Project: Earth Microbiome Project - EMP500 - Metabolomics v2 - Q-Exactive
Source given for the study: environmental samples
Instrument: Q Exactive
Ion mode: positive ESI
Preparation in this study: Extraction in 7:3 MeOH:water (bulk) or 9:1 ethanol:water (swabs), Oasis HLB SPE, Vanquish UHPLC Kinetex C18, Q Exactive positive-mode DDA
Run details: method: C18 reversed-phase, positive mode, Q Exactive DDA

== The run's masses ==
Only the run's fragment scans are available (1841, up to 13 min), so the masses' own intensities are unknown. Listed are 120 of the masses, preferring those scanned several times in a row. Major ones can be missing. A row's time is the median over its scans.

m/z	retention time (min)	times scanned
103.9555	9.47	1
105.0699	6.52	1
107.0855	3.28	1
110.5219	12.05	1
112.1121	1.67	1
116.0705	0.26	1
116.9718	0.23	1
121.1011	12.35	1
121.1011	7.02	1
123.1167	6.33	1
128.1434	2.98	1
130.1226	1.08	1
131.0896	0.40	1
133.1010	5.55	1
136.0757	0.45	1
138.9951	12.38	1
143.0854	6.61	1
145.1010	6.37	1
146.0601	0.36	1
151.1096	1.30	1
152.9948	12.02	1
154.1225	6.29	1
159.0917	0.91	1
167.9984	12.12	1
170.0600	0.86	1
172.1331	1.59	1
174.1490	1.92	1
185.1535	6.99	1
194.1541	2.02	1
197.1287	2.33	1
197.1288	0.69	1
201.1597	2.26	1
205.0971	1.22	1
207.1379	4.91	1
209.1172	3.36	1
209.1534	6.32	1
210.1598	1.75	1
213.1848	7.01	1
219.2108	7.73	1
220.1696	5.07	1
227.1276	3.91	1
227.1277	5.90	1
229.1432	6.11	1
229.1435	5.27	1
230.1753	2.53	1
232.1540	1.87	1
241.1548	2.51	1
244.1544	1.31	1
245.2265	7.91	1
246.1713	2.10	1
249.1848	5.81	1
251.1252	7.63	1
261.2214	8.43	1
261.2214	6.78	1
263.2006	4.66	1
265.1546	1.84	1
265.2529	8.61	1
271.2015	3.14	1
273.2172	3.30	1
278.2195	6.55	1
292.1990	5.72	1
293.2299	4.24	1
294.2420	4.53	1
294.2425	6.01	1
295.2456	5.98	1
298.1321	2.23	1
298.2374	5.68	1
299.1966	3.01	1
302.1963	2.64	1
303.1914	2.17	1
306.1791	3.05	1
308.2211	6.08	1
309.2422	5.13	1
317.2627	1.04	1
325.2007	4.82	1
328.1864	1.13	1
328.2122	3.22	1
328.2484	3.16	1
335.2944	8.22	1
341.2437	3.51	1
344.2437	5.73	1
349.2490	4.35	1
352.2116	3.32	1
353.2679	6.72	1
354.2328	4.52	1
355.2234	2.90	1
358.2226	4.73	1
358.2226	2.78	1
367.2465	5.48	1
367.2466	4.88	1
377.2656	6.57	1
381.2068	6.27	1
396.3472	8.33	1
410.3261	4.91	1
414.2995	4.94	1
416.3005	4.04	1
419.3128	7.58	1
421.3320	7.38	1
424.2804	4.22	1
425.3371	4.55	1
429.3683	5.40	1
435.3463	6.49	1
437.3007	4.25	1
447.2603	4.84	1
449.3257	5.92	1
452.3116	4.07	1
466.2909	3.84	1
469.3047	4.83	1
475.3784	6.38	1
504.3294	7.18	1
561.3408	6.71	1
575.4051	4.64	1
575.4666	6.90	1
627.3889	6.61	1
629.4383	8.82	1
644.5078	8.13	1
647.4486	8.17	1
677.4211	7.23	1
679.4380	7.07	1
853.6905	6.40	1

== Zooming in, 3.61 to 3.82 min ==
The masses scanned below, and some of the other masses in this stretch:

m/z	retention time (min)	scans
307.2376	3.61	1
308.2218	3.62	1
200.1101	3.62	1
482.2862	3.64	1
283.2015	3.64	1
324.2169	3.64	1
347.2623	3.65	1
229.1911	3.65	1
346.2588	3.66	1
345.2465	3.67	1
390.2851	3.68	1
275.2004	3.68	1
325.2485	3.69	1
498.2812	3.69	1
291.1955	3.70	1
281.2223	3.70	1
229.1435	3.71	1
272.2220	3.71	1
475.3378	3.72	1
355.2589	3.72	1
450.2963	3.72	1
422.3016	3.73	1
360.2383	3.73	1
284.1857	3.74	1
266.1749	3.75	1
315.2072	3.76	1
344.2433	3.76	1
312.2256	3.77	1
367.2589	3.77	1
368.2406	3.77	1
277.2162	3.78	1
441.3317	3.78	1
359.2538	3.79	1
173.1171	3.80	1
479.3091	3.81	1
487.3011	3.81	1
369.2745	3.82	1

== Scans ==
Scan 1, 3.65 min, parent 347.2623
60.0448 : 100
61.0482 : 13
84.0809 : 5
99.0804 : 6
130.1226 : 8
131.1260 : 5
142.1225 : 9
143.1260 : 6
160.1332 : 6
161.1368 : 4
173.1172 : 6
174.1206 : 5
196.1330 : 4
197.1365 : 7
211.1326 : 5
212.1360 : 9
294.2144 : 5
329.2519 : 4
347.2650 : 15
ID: Fragments with one fitting formula: 173.1172 C9H17O3+, 142.1225 C8H16NO+, 130.1226 C7H16NO+, 99.0804 C6H11O+, 84.0809 C5H10N+, 60.0448 C2H6NO+. Formula: undetermined. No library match.

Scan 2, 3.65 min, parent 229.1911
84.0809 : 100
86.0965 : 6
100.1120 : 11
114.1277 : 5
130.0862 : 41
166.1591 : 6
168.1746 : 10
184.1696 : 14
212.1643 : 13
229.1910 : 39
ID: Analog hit: N-Methyllysine | CNCCCCC(N)C(=O)O | [M+H]+ | delta +68.0626 | +C5H8. (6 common, 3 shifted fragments) That gives C12H24N2O2 ([M+H]+). The link is tentative.
Annotated peaks:
- 229.1910 C12H25N2O2+ (precursor)
- 212.1643 C12H22NO2+ (NH3 lost)
- 184.1696 C11H22NO+ (CH3NO lost)
- 168.1746 C11H22N+ (CH3NO2 lost)
- 166.1591 C11H20N+ (CH5NO2 lost)
- 130.0862 C6H12NO2+ (C6H13N lost)
- 100.1120 C6H14N+
- 84.0809 C5H10N+

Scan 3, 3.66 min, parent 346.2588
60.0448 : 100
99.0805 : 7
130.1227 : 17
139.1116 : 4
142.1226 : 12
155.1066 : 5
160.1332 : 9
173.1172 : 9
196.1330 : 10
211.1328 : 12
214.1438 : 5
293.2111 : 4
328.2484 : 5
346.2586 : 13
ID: Likely formula C18H35NO5 ([M+H]+, ion C18H36NO5+). A better scan would help confirm this.
Annotated peaks:
- 346.2586 C18H36NO5+ (precursor)
- 328.2484 C18H34NO4+ (H2O lost)
- 293.2111 C18H29O3+ (2 H2O + NH3 lost)
- 214.1438 C11H20NO3+
- 173.1172 C9H17O3+
- 160.1332 C8H18NO2+
- 155.1066 C9H15O2+
- 142.1226 C8H16NO+
- 139.1116 C9H15O+
- 130.1227 C7H16NO+
- 99.0805 C6H11O+
- 60.0448 C2H6NO+

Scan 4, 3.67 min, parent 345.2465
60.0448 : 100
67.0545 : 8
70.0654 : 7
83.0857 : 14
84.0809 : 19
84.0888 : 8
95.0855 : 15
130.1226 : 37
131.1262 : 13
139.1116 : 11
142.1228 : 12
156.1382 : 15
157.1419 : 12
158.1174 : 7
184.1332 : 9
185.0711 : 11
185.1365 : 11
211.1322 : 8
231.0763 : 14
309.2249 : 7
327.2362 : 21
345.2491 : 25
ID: Ion formula probably C18H34NO5+. What was isolated is the M+1 isotope of that ion.

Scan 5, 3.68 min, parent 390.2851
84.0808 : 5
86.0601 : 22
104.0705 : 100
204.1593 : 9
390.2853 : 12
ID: Ion formula probably C20H40NO6+. This ion alone may not settle the call.
Annotated peaks:
- 390.2853 C20H40NO6+ (precursor)
- 204.1593 C10H22NO3+
- 104.0705 C4H10NO2+
- 86.0601 C4H8NO+
- 84.0808 C5H10N+

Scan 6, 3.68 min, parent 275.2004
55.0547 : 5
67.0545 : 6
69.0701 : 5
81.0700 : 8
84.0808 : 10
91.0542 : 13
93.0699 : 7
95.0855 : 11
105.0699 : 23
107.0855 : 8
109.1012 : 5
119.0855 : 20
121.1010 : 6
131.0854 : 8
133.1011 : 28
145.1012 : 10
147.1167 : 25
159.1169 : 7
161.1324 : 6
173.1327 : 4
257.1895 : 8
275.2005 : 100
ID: Lipid FA 18:4;O (C18H28O3, [M+H-H2O]+), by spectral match. Belongs to fatty acid.
Annotated peaks:
- 275.2005 C18H27O2+ (precursor)
- 257.1895 C18H25O+ (H2O lost)
- 173.1327 C13H17+
- 161.1324 C12H17+
- 159.1169 C12H15+
- 147.1167 C11H15+
- 145.1012 C11H13+
- 131.0854 C10H11+
- 119.0855 C9H11+
- 109.1012 C8H13+
- 107.0855 C8H11+
- 105.0699 C8H9+
- 95.0855 C7H11+
- 93.0699 C7H9+
- 91.0542 C7H7+
- 81.0700 C6H9+
- 69.0701 C5H9+
- 67.0545 C5H7+
- 55.0547 C4H7+

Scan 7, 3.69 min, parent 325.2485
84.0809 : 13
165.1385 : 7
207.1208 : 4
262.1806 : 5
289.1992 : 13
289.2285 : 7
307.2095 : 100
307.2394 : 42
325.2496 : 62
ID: Likely formula C18H32N2O3 ([M+H]+, ion C18H33N2O3+).

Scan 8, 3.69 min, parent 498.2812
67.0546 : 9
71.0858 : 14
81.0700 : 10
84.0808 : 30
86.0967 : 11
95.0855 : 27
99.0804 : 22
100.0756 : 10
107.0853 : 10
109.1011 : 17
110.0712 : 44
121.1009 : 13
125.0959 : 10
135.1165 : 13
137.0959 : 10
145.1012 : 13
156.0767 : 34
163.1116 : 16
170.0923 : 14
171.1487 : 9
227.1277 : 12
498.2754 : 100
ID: Candidate ion formulas, none certain: C24H40N3O8+ 0.53. Top candidate: [M+H]+ of C24H39N3O8. If C24H40N3O8+: fragments: 227.1277 C12H19O4+, 171.1487 C9H19N2O+, 170.0923 C7H12N3O2+, 163.1116 C11H15O+, 156.0767 C6H10N3O2+, 145.1012 C11H13+, 137.0959 C9H13O+, 135.1165 C10H15+, 125.0959 C8H13O+, 110.0712 C5H8N3+, 109.1011 C8H13+, 107.0853 C8H11+, 100.0756 C5H10NO+, 99.0804 C6H11O+, 95.0855 C7H11+, 86.0967 C5H12N+, 84.0808 C5H10N+, 81.0700 C6H9+, 71.0858 C5H11+, 67.0546 C5H7+. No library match.

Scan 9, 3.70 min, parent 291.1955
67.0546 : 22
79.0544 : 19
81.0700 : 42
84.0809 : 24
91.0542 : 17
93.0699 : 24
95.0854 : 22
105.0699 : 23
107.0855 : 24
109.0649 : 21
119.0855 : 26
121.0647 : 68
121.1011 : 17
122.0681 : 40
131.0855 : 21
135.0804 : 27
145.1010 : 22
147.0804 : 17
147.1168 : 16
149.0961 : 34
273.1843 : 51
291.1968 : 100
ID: Neutral losses: H2O to 273.1843. Fragments with one fitting formula: 149.0961 C10H13O+, 147.1168 C11H15+, 145.1010 C11H13+, 135.0804 C9H11O+, 131.0855 C10H11+, 121.0647 C8H9O+, 119.0855 C9H11+, 109.0649 C7H9O+, 107.0855 C8H11+, 105.0699 C8H9+, 95.0854 C7H11+, 93.0699 C7H9+, 91.0542 C7H7+, 84.0809 C5H10N+, 81.0700 C6H9+, 79.0544 C6H7+, 67.0546 C5H7+. Often a marker: 91.0542 (benzyl or tropylium), 84.0809 (lysine or pipecolate immonium); isomers are possible. Formula: undetermined. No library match.

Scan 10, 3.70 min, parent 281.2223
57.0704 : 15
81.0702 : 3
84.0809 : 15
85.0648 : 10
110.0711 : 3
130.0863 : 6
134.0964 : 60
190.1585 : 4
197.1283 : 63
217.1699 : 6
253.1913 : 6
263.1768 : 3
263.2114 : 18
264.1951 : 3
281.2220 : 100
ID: Ion formula probably C16H29N2O2+.
Annotated peaks:
- 281.2220 C16H29N2O2+ (precursor)
- 264.1951 C16H26NO2+ (NH3 lost)
- 263.2114 C16H27N2O+ (H2O lost)
- 253.1913 C14H25N2O2+ (C2H4 lost)
- 217.1699 C14H21N2+
- 197.1283 C10H17N2O2+ (C6H12 lost)
- 190.1585 C13H20N+ (C3H9NO2 lost)
- 134.0964 C9H12N+
- 130.0863 C6H12NO2+
- 85.0648 C5H9O+
- 84.0809 C5H10N+
- 81.0702 C6H9+
- 57.0704 C4H9+

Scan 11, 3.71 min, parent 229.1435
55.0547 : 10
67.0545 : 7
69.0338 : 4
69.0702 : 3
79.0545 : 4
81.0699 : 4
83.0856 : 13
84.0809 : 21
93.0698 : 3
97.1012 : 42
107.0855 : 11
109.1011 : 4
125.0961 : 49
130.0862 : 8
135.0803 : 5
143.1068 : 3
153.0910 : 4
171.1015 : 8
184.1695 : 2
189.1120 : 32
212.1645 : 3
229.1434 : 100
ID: Neutral losses: C5H8O4 to 97.1012, C6H10O4 to 83.0856. Fragments with one fitting formula: 171.1015 C9H15O3+, 153.0910 C9H13O2+, 143.1068 C8H15O2+, 125.0961 C8H13O+, 109.1011 C8H13+, 107.0855 C8H11+, 97.1012 C7H13+, 93.0698 C7H9+, 84.0809 C5H10N+, 83.0856 C6H11+, 81.0699 C6H9+, 79.0545 C6H7+, 69.0702 C5H9+, 69.0338 C4H5O+, 67.0545 C5H7+, 55.0547 C4H7+. Often a marker: 84.0809 (lysine or pipecolate immonium); isomers are possible. Formula: undetermined. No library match.

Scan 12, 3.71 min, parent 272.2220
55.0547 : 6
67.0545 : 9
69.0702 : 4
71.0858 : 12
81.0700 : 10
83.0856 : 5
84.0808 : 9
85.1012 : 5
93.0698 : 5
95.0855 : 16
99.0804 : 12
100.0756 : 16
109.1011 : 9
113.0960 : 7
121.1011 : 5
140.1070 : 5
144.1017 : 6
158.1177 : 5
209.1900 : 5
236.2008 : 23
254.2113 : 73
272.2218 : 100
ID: Composition C15H30NO3+; not identified further.
Annotated peaks:
- 272.2218 C15H30NO3+ (precursor)
- 254.2113 C15H28NO2+ (H2O lost)
- 236.2008 C15H26NO+ (2 H2O lost)
- 209.1900 C14H25O+ (CH5NO2 lost)
- 158.1177 C8H16NO2+
- 144.1017 C7H14NO2+
- 140.1070 C8H14NO+
- 113.0960 C7H13O+
- 109.1011 C8H13+
- 100.0756 C5H10NO+
- 99.0804 C6H11O+
- 95.0855 C7H11+
- 93.0698 C7H9+
- 85.1012 C6H13+
- 84.0808 C5H10N+
- 83.0856 C6H11+
- 81.0700 C6H9+
- 71.0858 C5H11+
- 69.0702 C5H9+
- 67.0545 C5H7+
- 55.0547 C4H7+

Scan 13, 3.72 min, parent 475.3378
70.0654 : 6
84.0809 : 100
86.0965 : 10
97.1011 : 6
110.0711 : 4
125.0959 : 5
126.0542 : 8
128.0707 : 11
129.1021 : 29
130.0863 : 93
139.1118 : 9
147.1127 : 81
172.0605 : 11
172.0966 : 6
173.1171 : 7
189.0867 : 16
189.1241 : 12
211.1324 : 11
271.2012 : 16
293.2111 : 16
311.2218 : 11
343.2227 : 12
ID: Ion formula probably C24H47N2O7+. This ion alone may not settle the call.
Annotated peaks:
- 343.2227 C17H31N2O5+
- 311.2218 C18H31O4+
- 271.2012 C14H27N2O3+
- 211.1324 C12H19O3+
- 189.1241 C8H17N2O3+
- 189.0867 C7H13N2O4+
- 173.1171 C9H17O3+
- 172.0966 C8H14NO3+
- 172.0605 C7H10NO4+
- 147.1127 C6H15N2O2+
- 139.1118 C9H15O+
- 130.0863 C6H12NO2+
- 129.1021 C6H13N2O+
- 128.0707 C6H10NO2+
- 126.0542 C6H8NO2+
- 125.0959 C8H13O+
- 97.1011 C7H13+
- 86.0965 C5H12N+
- 84.0809 C5H10N+
- 70.0654 C4H8N+

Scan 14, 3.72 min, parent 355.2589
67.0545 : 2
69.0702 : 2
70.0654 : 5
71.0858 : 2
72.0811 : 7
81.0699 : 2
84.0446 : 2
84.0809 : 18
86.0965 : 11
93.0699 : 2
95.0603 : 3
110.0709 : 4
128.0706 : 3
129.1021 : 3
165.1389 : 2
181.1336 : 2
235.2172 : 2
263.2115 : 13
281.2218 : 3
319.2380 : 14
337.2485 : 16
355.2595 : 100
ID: Likely formula C19H34N2O4 ([M+H]+, ion C19H35N2O4+). A better scan would help confirm this.
Annotated peaks:
- 355.2595 C19H35N2O4+ (precursor)
- 337.2485 C19H33N2O3+ (H2O lost)
- 319.2380 C19H31N2O2+ (2 H2O lost)
- 281.2218 C16H29N2O2+ (C3H6O2 lost)
- 263.2115 C16H27N2O+ (C3H8O3 lost)
- 235.2172 C15H27N2+
- 181.1336 C10H17N2O+
- 165.1389 C10H17N2+
- 129.1021 C6H13N2O+
- 128.0706 C6H10NO2+
- 95.0603 C5H7N2+
- 93.0699 C7H9+
- 86.0965 C5H12N+
- 84.0809 C5H10N+
- 84.0446 C4H6NO+
- 81.0699 C6H9+
- 72.0811 C4H10N+
- 71.0858 C5H11+
- 70.0654 C4H8N+
- 69.0702 C5H9+
- 67.0545 C5H7+

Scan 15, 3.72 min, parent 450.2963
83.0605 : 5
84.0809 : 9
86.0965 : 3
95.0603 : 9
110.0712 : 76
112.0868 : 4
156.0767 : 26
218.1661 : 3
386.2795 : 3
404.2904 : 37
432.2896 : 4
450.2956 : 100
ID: Likely formula C24H39N3O5 ([M+H]+, ion C24H40N3O5+). Class: Carboxylic acids and derivatives.
Annotated peaks:
- 450.2956 C24H40N3O5+ (precursor)
- 404.2904 C23H38N3O3+ (CH2O2 lost)
- 386.2795 C23H36N3O2+ (CH2O2 + H2O lost)
- 156.0767 C6H10N3O2+
- 112.0868 C5H10N3+
- 110.0712 C5H8N3+
- 95.0603 C5H7N2+
- 86.0965 C5H12N+
- 84.0809 C5H10N+
- 83.0605 C4H7N2+

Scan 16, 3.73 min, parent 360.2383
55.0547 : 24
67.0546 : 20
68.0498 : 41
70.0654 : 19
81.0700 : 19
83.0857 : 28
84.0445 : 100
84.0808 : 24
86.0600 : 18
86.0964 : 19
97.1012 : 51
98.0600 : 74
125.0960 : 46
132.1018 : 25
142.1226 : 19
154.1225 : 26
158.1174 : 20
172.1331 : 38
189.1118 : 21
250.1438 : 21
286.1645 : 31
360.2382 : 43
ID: Likely formula C18H33NO6 ([M+H]+, ion C18H34NO6+).
Annotated peaks:
- 360.2382 C18H34NO6+ (precursor)
- 286.1645 C14H24NO5+ (C4H10O lost)
- 189.1118 C9H17O4+
- 172.1331 C9H18NO2+
- 158.1174 C8H16NO2+
- 154.1225 C9H16NO+
- 142.1226 C8H16NO+
- 132.1018 C6H14NO2+
- 125.0960 C8H13O+
- 98.0600 C5H8NO+
- 97.1012 C7H13+
- 86.0964 C5H12N+
- 86.0600 C4H8NO+
- 84.0808 C5H10N+
- 84.0445 C4H6NO+
- 83.0857 C6H11+
- 81.0700 C6H9+
- 70.0654 C4H8N+
- 68.0498 C4H6N+
- 67.0546 C5H7+
- 55.0547 C4H7+

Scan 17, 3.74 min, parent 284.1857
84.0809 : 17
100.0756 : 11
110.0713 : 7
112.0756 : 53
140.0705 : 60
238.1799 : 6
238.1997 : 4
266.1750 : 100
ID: Composition C15H26NO4+; not identified further.
Annotated peaks:
- 266.1750 C15H24NO3+ (H2O lost)
- 238.1799 C14H24NO2+ (CH2O2 lost)
- 140.0705 C7H10NO2+
- 112.0756 C6H10NO+
- 100.0756 C5H10NO+
- 84.0809 C5H10N+

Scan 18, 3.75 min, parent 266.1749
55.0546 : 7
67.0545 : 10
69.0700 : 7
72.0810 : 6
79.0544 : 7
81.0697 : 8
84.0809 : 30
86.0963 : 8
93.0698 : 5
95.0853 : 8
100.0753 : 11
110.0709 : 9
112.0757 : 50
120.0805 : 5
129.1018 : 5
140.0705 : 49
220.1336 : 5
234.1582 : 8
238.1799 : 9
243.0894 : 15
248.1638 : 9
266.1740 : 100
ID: Composition C15H24NO3+; not identified further.
Annotated peaks:
- 266.1740 C15H24NO3+ (precursor)
- 248.1638 C15H22NO2+ (H2O lost)
- 238.1799 C14H24NO2+ (CO lost)
- 220.1336 C13H18NO2+ (C2H6O lost)
- 140.0705 C7H10NO2+
- 120.0805 C8H10N+
- 112.0757 C6H10NO+
- 100.0753 C5H10NO+
- 95.0853 C7H11+
- 93.0698 C7H9+
- 86.0963 C5H12N+
- 84.0809 C5H10N+
- 81.0697 C6H9+
- 79.0544 C6H7+
- 72.0810 C4H10N+
- 69.0700 C5H9+
- 67.0545 C5H7+
- 55.0546 C4H7+

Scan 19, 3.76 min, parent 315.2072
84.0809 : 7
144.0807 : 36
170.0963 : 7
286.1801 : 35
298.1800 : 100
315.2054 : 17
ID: Likely formula C19H26N2O2 ([M+H]+, ion C19H27N2O2+).
Annotated peaks:
- 315.2054 C19H27N2O2+ (precursor)
- 298.1800 C19H24NO2+ (NH3 lost)
- 286.1801 C18H24NO2+ (CH3N lost)
- 170.0963 C12H12N+
- 144.0807 C10H10N+
- 84.0809 C5H10N+
Ranked candidates for C19H26N2O2 [M+H]+:
- O=C(O)CCCCCCCC1NCCc2c1[nH]c1ccccc21 (in silico), p=0.17
- none of these, p=0.83

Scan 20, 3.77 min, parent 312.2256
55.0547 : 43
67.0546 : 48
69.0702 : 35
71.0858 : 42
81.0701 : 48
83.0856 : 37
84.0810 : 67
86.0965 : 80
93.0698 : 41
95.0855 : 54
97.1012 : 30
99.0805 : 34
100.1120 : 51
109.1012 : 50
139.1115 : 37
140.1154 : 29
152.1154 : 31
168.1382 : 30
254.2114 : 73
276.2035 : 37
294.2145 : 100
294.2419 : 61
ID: Neutral losses: H2O to 294.2145, 2 H2O to 276.2035. Fragments with one fitting formula: 109.1012 C8H13+, 100.1120 C6H14N+, 99.0805 C6H11O+, 97.1012 C7H13+, 95.0855 C7H11+, 93.0698 C7H9+, 86.0965 C5H12N+, 84.0810 C5H10N+, 83.0856 C6H11+, 81.0701 C6H9+, 71.0858 C5H11+, 69.0702 C5H9+, 67.0546 C5H7+, 55.0547 C4H7+. Often a marker: 86.0965 (leucine or isoleucine immonium), 84.0810 (lysine or pipecolate immonium); isomers are possible. Formula: undetermined. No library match.

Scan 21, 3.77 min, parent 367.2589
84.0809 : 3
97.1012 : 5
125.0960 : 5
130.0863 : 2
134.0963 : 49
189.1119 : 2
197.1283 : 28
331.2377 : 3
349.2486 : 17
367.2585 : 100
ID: Composition C20H35N2O4+; not identified further.
Annotated peaks:
- 367.2585 C20H35N2O4+ (precursor)
- 349.2486 C20H33N2O3+ (H2O lost)
- 331.2377 C20H31N2O2+ (2 H2O lost)
- 197.1283 C10H17N2O2+
- 189.1119 C9H17O4+
- 134.0963 C9H12N+
- 130.0863 C6H12NO2+
- 125.0960 C8H13O+
- 97.1012 C7H13+
- 84.0809 C5H10N+

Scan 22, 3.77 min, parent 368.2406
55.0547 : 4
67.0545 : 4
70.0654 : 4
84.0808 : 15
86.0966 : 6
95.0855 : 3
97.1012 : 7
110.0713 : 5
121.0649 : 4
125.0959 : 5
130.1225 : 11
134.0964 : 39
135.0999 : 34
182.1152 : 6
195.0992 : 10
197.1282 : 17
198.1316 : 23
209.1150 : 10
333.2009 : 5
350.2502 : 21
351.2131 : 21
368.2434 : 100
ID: Neutral losses: NH3 to 351.2131. Fragments with one fitting formula: 134.0964 C9H12N+, 130.1225 C7H16NO+, 125.0959 C8H13O+, 121.0649 C8H9O+, 110.0713 C5H8N3+, 97.1012 C7H13+, 95.0855 C7H11+, 86.0966 C5H12N+, 84.0808 C5H10N+, 70.0654 C4H8N+, 67.0545 C5H7+, 55.0547 C4H7+. Often a marker: 84.0808 (lysine or pipecolate immonium); isomers are possible. Formula: undetermined. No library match.

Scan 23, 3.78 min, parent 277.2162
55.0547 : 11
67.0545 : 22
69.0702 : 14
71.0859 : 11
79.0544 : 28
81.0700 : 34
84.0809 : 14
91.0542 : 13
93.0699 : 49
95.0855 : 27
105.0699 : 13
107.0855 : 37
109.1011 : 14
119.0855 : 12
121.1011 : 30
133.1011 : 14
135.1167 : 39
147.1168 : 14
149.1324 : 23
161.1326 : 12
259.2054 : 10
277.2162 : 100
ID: FA 18:4, C18H28O2, [M+H]+ (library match).
Annotated peaks:
- 277.2162 C18H29O2+ (precursor)
- 259.2054 C18H27O+ (H2O lost)
- 161.1326 C12H17+
- 149.1324 C11H17+
- 147.1168 C11H15+
- 135.1167 C10H15+
- 119.0855 C9H11+
- 109.1011 C8H13+
- 107.0855 C8H11+
- 105.0699 C8H9+
- 95.0855 C7H11+
- 93.0699 C7H9+
- 91.0542 C7H7+
- 81.0700 C6H9+
- 79.0544 C6H7+
- 71.0859 C5H11+
- 69.0702 C5H9+
- 67.0545 C5H7+
- 55.0547 C4H7+

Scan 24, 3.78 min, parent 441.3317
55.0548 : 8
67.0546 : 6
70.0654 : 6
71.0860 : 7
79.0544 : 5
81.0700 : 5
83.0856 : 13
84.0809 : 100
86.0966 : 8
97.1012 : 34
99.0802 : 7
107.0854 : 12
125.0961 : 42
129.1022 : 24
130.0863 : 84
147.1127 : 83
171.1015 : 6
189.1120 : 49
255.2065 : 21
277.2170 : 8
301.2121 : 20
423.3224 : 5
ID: Likely formula C24H44N2O5 ([M+H]+, ion C24H45N2O5+). Class: Carboxylic acids and derivatives.
Annotated peaks:
- 423.3224 C24H43N2O4+ (H2O lost)
- 301.2121 C15H29N2O4+
- 277.2170 C18H29O2+
- 255.2065 C14H27N2O2+
- 189.1120 C9H17O4+
- 171.1015 C9H15O3+
- 147.1127 C6H15N2O2+
- 130.0863 C6H12NO2+
- 129.1022 C6H13N2O+
- 125.0961 C8H13O+
- 107.0854 C8H11+
- 99.0802 C6H11O+
- 97.1012 C7H13+
- 86.0966 C5H12N+
- 84.0809 C5H10N+
- 83.0856 C6H11+
- 81.0700 C6H9+
- 79.0544 C6H7+
- 71.0860 C5H11+
- 70.0654 C4H8N+
- 67.0546 C5H7+
- 55.0548 C4H7+

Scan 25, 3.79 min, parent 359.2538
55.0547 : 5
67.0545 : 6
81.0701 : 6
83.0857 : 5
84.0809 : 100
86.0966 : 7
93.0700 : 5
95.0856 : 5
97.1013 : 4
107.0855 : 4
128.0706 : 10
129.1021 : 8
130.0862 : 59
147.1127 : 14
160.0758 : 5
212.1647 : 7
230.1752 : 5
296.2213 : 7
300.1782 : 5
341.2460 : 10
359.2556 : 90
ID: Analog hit: FA 12:2 amide of lysine | [M+H]+ | delta +34.0055 | +H2O2. 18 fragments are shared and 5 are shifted. Formula C18H34N2O5, [M+H]+. The formula is firmer than the structure.
Annotated peaks:
- 359.2556 C18H35N2O5+ (precursor)
- 296.2213 C17H30NO3+ (CH5NO2 lost)
- 230.1752 C12H24NO3+
- 147.1127 C6H15N2O2+
- 130.0862 C6H12NO2+
- 129.1021 C6H13N2O+
- 128.0706 C6H10NO2+
- 107.0855 C8H11+
- 97.1013 C7H13+
- 95.0856 C7H11+
- 93.0700 C7H9+
- 86.0966 C5H12N+
- 84.0809 C5H10N+
- 83.0857 C6H11+
- 81.0701 C6H9+
- 67.0545 C5H7+
- 55.0547 C4H7+

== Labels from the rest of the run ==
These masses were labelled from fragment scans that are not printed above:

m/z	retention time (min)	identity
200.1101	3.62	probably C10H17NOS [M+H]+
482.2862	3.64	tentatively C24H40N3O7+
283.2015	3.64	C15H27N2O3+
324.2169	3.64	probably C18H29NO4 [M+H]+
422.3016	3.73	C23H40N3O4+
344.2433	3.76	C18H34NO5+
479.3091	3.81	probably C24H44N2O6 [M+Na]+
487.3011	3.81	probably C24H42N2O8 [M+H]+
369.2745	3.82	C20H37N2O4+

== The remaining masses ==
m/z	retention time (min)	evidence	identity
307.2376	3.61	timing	probably [M+H-H2O]+ of the molecule that gives 325.2485 (C18H32N2O3)
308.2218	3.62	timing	probably [M+H-NH3]+ of the molecule that gives 325.2485 (C18H32N2O3)
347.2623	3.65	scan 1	unlabelled
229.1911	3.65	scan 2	probably C12H24N2O2 [M+H]+
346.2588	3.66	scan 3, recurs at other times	probably C18H35NO5 [M+H]+ (perhaps background, or a peak's tail)
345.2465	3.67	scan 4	perhaps an isotope peak of C18H34NO5+
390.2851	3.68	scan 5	tentatively C20H40NO6+
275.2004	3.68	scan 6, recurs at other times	putatively FA 18:4;O, C18H28O3 [M+H-H2O]+ (perhaps background, or a peak's tail)
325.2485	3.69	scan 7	probably C18H32N2O3 [M+H]+
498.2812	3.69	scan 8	unlabelled
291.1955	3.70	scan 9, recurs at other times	unlabelled (perhaps background, or a peak's tail)
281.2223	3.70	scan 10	tentatively C16H29N2O2+
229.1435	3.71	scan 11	unlabelled
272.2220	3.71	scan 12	C15H30NO3+
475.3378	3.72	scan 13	tentatively C24H47N2O7+
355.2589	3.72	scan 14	probably C19H34N2O4 [M+H]+
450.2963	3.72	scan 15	probably C24H39N3O5 [M+H]+
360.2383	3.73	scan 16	probably C18H33NO6 [M+H]+
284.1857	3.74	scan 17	C15H26NO4+
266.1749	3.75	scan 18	C15H24NO3+
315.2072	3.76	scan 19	probably C19H26N2O2 [M+H]+
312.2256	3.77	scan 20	unlabelled
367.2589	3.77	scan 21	C20H35N2O4+
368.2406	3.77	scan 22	unlabelled
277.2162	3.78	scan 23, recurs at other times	putatively FA 18:4, C18H28O2 [M+H]+ (perhaps background, or a peak's tail)
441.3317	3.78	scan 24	probably C24H44N2O5 [M+H]+
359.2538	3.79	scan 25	probably C18H34N2O5 [M+H]+
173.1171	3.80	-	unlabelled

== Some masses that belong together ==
- At 3.69 min, 3 masses probably come from one molecule, C18H32N2O3: 325.2485 [M+H]+, 307.2376 [M+H-H2O]+ and 308.2218 [M+H-NH3]+.